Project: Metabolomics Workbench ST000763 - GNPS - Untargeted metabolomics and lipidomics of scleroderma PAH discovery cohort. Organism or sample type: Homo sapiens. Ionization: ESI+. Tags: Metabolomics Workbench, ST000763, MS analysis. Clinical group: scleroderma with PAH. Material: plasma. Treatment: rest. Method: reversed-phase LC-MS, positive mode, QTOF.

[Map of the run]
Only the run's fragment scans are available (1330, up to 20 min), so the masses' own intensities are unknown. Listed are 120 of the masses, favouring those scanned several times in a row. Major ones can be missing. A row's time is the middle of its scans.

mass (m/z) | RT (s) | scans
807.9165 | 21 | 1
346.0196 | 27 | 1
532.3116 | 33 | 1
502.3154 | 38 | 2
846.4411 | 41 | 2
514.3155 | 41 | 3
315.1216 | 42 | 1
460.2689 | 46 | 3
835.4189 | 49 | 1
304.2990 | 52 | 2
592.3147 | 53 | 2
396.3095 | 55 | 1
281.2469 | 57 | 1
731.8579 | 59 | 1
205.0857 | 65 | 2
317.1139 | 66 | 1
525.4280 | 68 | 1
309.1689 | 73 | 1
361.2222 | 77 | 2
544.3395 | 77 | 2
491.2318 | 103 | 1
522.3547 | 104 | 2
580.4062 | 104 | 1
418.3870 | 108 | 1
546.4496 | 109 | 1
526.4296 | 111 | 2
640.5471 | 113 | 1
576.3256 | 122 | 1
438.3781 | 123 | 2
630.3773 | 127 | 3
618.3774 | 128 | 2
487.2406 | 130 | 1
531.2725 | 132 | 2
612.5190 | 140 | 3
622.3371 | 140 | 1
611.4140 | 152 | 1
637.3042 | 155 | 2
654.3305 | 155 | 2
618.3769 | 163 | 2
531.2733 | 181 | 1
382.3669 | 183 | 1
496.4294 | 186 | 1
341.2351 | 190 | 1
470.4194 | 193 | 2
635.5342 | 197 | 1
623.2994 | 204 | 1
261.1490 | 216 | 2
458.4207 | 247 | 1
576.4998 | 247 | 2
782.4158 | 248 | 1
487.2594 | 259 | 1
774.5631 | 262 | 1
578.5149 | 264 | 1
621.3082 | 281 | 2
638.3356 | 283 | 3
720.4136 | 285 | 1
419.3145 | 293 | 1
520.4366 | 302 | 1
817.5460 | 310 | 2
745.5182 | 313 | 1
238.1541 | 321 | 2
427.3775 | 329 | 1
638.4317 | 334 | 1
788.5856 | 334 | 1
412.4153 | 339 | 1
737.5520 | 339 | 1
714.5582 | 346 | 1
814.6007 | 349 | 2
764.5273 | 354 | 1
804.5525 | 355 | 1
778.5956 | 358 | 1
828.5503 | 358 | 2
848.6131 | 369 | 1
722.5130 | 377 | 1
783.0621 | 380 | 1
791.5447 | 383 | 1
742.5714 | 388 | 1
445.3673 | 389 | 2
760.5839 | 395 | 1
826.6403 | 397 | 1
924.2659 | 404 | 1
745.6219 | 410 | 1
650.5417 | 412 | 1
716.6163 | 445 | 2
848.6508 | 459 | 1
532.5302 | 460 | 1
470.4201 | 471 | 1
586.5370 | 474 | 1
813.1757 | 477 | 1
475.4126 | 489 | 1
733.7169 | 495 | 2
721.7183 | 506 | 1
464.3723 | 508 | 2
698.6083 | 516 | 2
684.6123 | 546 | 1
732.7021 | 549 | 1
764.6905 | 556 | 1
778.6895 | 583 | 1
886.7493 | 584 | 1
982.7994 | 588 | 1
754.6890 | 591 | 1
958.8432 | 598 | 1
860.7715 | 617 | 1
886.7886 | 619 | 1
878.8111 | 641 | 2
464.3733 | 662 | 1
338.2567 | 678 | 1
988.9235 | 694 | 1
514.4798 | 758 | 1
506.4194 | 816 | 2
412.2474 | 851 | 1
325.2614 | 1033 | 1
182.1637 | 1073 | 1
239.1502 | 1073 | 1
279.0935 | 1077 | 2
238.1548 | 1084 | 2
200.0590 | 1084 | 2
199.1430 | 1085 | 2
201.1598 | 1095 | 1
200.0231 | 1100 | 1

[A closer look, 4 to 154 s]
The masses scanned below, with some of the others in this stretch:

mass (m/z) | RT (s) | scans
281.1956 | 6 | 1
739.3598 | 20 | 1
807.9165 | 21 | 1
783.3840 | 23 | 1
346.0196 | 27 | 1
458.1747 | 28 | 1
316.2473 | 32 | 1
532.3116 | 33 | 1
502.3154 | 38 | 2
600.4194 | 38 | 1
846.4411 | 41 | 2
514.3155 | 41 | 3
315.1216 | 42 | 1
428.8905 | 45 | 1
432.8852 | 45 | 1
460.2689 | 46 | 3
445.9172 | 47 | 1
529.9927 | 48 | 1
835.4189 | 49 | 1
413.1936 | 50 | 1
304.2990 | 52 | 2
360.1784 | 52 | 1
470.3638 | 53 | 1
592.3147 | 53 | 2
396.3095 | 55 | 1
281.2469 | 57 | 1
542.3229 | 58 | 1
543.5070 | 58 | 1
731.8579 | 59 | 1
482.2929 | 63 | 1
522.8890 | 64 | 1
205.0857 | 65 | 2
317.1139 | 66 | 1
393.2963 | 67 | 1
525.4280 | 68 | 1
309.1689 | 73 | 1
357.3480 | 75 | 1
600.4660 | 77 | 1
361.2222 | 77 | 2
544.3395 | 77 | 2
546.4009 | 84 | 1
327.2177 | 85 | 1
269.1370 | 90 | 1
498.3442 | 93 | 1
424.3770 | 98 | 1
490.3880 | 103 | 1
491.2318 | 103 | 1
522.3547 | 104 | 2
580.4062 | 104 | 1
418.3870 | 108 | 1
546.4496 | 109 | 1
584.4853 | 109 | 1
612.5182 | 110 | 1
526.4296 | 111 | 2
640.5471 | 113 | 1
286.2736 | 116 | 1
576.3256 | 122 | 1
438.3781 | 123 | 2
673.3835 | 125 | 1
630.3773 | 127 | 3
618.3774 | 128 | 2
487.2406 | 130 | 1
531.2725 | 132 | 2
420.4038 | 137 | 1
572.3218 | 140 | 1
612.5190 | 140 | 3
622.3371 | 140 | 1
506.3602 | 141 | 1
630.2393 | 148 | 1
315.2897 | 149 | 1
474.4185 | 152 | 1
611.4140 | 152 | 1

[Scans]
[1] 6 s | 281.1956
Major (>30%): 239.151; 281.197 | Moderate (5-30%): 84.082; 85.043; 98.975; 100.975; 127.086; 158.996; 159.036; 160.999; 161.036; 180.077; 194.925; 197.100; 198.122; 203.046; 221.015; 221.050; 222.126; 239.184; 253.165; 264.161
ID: Precursor loses C2H4 to 253.165, C2H2O to 239.184, C3H6 to 239.151. Fragments with one fitting formula: 84.082 C5H10N+.

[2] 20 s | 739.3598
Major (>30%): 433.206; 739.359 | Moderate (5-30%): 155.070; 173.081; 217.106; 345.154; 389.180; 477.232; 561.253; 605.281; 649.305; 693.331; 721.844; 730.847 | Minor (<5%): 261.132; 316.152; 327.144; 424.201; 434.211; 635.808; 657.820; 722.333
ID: Ranked ion formulas (unconfirmed): C31H55N4O16+, score 0.26.

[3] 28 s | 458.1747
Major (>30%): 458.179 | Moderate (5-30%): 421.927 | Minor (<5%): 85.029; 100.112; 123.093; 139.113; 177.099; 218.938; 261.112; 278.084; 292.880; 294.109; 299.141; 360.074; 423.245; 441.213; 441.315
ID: Fragments with one fitting formula: 139.113 C9H15O+, 123.093 C7H11N2+, 100.112 C6H14N+, 85.029 C4H5O2+.

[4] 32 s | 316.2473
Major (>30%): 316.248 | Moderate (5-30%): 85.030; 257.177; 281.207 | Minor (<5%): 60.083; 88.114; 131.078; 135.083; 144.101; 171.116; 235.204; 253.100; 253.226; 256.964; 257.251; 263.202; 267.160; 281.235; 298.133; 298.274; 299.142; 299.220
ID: Lipid: CAR 10:0 (C17H33NO4, [M+H]+). Branching and the place of the chain on the backbone are not determined.
Assigned peaks: m/z 144.101 C7H14NO2+ (C10H20O2 lost); m/z 171.116 C13H15+; m/z 257.177 C14H25O4+ (C3H9N lost); m/z 263.202 C17H27O2+ (2 H2O + NH3 lost); m/z 299.220 C17H31O4+ (NH3 lost); m/z 316.248 C17H34NO4+ (precursor)

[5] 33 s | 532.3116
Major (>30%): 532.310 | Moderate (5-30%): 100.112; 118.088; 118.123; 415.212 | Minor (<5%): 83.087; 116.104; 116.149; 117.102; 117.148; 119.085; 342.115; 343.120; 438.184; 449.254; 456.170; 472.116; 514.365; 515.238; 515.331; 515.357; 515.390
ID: Fragments with one fitting formula: 118.123 C6H16NO+, 118.088 C5H12NO2+, 117.102 C5H13N2O+, 100.112 C6H14N+, 83.087 C6H11+.

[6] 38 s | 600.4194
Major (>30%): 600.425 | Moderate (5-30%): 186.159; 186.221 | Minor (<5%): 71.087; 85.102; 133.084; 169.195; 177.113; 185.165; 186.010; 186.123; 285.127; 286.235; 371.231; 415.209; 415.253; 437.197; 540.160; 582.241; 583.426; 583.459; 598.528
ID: Fragments with one fitting formula: 169.195 C12H25+, 85.102 C6H13+, 71.087 C5H11+.

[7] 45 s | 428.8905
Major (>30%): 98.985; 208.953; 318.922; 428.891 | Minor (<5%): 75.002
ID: Ion formula C9H16Cl6O4P+; adduct and structure open.
Assigned peaks: m/z 208.953 C3H8Cl2O4P+; m/z 428.891 C9H16Cl6O4P+ (precursor)

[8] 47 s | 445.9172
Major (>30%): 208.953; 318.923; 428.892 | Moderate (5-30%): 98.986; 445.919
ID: [M+NH4]+ of C9H15Cl6O4P, probably Tris(1,3-dichloro-2-propyl) phosphate, O=P(OC(CCl)CCl)(OC(CCl)CCl)OC(CCl)CCl.
Assigned peaks: m/z 208.953 C3H8Cl2O4P+; m/z 428.892 C9H16Cl6O4P+ (NH3 lost); m/z 445.919 C9H19Cl6NO4P+ (precursor)
Ranked candidates for C9H15Cl6O4P [M+NH4]+: Tris(1,3-dichloro-2-propyl) phosphate, O=P(OC(CCl)CCl)(OC(CCl)CCl)OC(CCl)CCl (74%); tris(2,3-dichloropropyl) phosphate, O=P(OCC(Cl)CCl)(OCC(Cl)CCl)OCC(Cl)CCl (7%); something else (19%)

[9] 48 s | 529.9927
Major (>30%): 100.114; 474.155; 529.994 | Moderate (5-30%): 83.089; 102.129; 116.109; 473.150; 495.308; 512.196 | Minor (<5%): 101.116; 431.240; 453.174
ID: Fragments with one fitting formula: 102.129 C6H16N+, 100.114 C6H14N+.

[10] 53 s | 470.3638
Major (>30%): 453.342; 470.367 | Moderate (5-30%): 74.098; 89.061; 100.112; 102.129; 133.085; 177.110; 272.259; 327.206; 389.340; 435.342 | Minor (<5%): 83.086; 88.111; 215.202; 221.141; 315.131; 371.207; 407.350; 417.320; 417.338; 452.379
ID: Best ion formula, uncertain: C23H52NO8+.
Assigned peaks: m/z 83.086 C6H11+; m/z 89.061 C4H9O2+; m/z 215.202 C13H27O2+; m/z 417.320 C23H45O6+ (2 H2O + NH3 lost); m/z 453.342 C23H49O8+ (NH3 lost); m/z 470.367 C23H52NO8+ (precursor)

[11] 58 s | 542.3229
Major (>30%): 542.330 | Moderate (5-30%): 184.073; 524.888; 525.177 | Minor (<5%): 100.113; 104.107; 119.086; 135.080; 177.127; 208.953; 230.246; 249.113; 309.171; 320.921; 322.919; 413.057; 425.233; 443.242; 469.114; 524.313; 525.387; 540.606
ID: Lipid: LPC 20:5 (C28H48NO7P, [M+H]+).
Assigned peaks: m/z 100.113 C6H14N+; m/z 104.107 C5H14NO+; m/z 119.086 C9H11+; m/z 135.080 C9H11O+; m/z 177.127 C12H17O+; m/z 184.073 C5H15NO4P+; m/z 249.113 C14H17O4+; m/z 524.313 C28H47NO6P+ (H2O lost); m/z 542.330 C28H49NO7P+ (precursor)

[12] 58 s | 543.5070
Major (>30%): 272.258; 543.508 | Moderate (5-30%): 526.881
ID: Ion formula C32H67N2O4+; adduct and structure open.
Assigned peaks: m/z 272.258 C16H34NO2+; m/z 543.508 C32H67N2O4+ (precursor)

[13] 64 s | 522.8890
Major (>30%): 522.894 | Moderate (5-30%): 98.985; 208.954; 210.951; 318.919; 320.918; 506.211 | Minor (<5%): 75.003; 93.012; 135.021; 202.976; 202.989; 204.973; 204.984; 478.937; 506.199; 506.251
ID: Reads as inorganic or metal-containing ion.

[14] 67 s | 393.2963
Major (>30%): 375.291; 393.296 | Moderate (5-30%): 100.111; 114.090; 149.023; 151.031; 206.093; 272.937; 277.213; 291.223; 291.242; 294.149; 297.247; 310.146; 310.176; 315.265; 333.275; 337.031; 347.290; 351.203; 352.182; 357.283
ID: Precursor loses CH2O2 to 347.290, C2H4O2 to 333.275. Fragments with one fitting formula: 100.111 C6H14N+.

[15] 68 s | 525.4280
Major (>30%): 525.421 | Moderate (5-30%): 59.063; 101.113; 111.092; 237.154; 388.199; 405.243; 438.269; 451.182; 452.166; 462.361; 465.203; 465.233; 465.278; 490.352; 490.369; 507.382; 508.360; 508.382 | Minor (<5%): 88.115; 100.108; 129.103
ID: Fragments with one fitting formula: 129.103 C6H13N2O+, 111.092 C6H11N2+.

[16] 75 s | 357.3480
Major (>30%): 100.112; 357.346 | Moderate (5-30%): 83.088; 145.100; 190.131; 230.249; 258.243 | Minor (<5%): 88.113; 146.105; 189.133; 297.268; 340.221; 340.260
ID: Best ion formula, uncertain: C21H45N2O2+.
Assigned peaks: m/z 88.113 C5H14N+; m/z 100.112 C6H14N+; m/z 230.249 C14H32NO+ (C7H13NO lost); m/z 258.243 C15H32NO2+ (C6H13N lost); m/z 357.346 C21H45N2O2+ (precursor)

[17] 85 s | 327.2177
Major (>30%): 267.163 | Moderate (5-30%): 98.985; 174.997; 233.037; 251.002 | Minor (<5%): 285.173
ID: Best ion formula, uncertain: C18H31O5+. This spectrum alone may not be enough to confirm it. Much of the strong signal is not assigned to this ion.

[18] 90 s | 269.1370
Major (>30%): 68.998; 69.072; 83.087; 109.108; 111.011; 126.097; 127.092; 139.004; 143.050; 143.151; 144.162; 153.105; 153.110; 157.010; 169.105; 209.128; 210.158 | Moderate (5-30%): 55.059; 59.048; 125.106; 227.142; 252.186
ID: Best ion formula, uncertain: C14H21O5+. This spectrum alone may not be enough to confirm it.

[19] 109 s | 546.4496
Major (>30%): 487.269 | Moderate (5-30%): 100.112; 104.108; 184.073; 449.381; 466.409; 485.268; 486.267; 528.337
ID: Fragments with one fitting formula: 104.108 C5H14NO+, 100.112 C6H14N+.

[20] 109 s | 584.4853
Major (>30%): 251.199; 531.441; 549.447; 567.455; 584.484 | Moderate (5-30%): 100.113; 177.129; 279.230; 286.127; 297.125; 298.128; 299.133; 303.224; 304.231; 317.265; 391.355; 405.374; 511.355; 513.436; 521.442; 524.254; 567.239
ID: Best ion formula, uncertain: C34H66NO6+. This scan alone may not settle the call.

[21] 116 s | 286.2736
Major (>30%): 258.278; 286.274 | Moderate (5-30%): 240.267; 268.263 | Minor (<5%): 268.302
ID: C17H36NO2+; most likely C17H35NO2 as [M+H]+. No structure assigned.
Assigned peaks: m/z 240.267 C16H34N+ (CH2O2 lost); m/z 258.278 C16H36NO+ (CO lost); m/z 268.263 C17H34NO+ (H2O lost); m/z 286.274 C17H36NO2+ (precursor)

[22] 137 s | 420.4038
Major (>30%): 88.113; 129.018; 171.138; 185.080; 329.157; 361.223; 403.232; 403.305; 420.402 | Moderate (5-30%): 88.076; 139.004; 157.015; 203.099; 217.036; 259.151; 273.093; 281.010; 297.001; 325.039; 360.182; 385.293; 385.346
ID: Fragments with one fitting formula: 88.113 C5H14N+, 88.076 C4H10NO+.

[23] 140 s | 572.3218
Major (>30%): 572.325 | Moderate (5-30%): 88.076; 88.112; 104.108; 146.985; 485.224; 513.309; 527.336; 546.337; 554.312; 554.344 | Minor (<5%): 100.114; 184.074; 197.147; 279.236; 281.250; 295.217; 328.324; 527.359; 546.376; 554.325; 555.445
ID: Precursor loses H2O to 554.312. Fragments with one fitting formula: 104.108 C5H14NO+, 88.112 C5H14N+, 88.076 C4H10NO+.

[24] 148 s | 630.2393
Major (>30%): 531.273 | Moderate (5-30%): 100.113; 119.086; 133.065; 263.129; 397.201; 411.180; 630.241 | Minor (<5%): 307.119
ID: Fragments with one fitting formula: 119.086 C9H11+, 100.113 C6H14N+.

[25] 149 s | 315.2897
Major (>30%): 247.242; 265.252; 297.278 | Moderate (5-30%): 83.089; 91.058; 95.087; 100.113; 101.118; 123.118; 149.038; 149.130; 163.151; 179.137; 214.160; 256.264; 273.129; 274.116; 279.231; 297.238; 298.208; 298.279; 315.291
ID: Ion formula C19H39O3+; adduct and structure open. Another ion of the same compound would help confirm this.
Assigned peaks: m/z 123.118 C9H15+; m/z 247.242 C18H31+; m/z 265.252 C18H33O+; m/z 297.278 C19H37O2+ (H2O lost); m/z 315.291 C19H39O3+ (precursor)

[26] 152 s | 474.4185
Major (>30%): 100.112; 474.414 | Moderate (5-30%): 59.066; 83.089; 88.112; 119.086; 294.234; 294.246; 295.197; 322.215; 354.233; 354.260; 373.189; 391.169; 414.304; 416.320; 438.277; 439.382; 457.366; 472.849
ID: Precursor loses H2O + NH3 to 439.382. Fragments with one fitting formula: 119.086 C9H11+, 100.112 C6H14N+, 88.112 C5H14N+.

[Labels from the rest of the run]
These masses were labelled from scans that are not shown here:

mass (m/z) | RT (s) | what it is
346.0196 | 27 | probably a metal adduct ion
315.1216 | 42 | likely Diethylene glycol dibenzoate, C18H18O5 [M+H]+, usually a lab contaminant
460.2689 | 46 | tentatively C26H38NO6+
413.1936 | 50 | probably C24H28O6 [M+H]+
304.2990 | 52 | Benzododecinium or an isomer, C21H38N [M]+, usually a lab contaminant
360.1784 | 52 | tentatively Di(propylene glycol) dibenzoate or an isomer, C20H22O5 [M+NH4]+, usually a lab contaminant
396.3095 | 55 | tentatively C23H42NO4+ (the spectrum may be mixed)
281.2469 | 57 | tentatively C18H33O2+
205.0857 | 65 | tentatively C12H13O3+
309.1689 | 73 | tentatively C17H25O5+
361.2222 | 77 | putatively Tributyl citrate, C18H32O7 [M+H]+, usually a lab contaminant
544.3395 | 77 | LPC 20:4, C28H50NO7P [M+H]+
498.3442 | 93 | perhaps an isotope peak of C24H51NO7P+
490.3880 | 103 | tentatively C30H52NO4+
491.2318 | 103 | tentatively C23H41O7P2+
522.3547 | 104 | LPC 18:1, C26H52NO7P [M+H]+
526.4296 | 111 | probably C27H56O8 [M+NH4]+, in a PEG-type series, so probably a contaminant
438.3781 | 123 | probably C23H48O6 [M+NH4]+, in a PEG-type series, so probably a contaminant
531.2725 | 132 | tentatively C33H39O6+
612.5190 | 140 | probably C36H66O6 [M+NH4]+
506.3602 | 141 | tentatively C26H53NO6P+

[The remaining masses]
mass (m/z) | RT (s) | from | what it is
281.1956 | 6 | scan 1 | unknown
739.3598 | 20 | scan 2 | unknown
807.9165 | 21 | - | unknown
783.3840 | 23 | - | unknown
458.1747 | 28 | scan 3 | unknown
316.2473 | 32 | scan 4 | CAR 10:0, C17H33NO4 [M+H]+
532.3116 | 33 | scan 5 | unknown
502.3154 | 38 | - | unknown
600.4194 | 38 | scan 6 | unknown
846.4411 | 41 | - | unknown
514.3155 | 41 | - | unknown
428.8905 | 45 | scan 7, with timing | probably [M+H]+ of the molecule that gives 445.9172 (likely Tris(1,3-dichloro-2-propyl) phosphate), usually a lab contaminant
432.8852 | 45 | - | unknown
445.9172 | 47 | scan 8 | likely Tris(1,3-dichloro-2-propyl) phosphate, C9H15Cl6O4P [M+NH4]+, usually a lab contaminant
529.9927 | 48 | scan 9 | unknown
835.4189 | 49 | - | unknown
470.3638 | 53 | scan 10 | tentatively C23H52NO8+
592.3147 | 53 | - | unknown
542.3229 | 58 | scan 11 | LPC 20:5, C28H48NO7P [M+H]+
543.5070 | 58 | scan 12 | C32H67N2O4+
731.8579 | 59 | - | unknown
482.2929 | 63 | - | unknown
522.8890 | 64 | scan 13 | probably an inorganic or metal-containing ion
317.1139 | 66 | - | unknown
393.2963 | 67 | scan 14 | unknown
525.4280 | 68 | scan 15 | unknown
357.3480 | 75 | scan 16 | tentatively C21H45N2O2+
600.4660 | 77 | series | probably an ethoxylated polymer, one of a series with steps of C2H4O
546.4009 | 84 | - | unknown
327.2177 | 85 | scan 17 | tentatively C18H31O5+ (the spectrum may be mixed)
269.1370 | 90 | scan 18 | tentatively C14H21O5+
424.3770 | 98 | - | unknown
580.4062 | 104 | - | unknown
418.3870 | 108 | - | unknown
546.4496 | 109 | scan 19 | unknown
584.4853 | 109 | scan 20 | tentatively C34H66NO6+
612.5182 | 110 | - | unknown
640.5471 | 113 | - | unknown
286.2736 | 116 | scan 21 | probably C17H35NO2 [M+H]+
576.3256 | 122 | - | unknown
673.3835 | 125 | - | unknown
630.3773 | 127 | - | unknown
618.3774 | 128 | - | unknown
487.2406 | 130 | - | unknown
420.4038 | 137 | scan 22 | unknown
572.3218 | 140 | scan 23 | unknown
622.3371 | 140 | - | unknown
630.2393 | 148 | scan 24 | unknown
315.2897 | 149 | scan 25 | probably C19H39O3+
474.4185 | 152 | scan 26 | unknown
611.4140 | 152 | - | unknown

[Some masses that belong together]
- At 47 s, 2 masses probably come from one molecule, likely Tris(1,3-dichloro-2-propyl) phosphate (C9H15Cl6O4P), usually a lab contaminant: 445.9172 [M+NH4]+ and 428.8905 [M+H]+.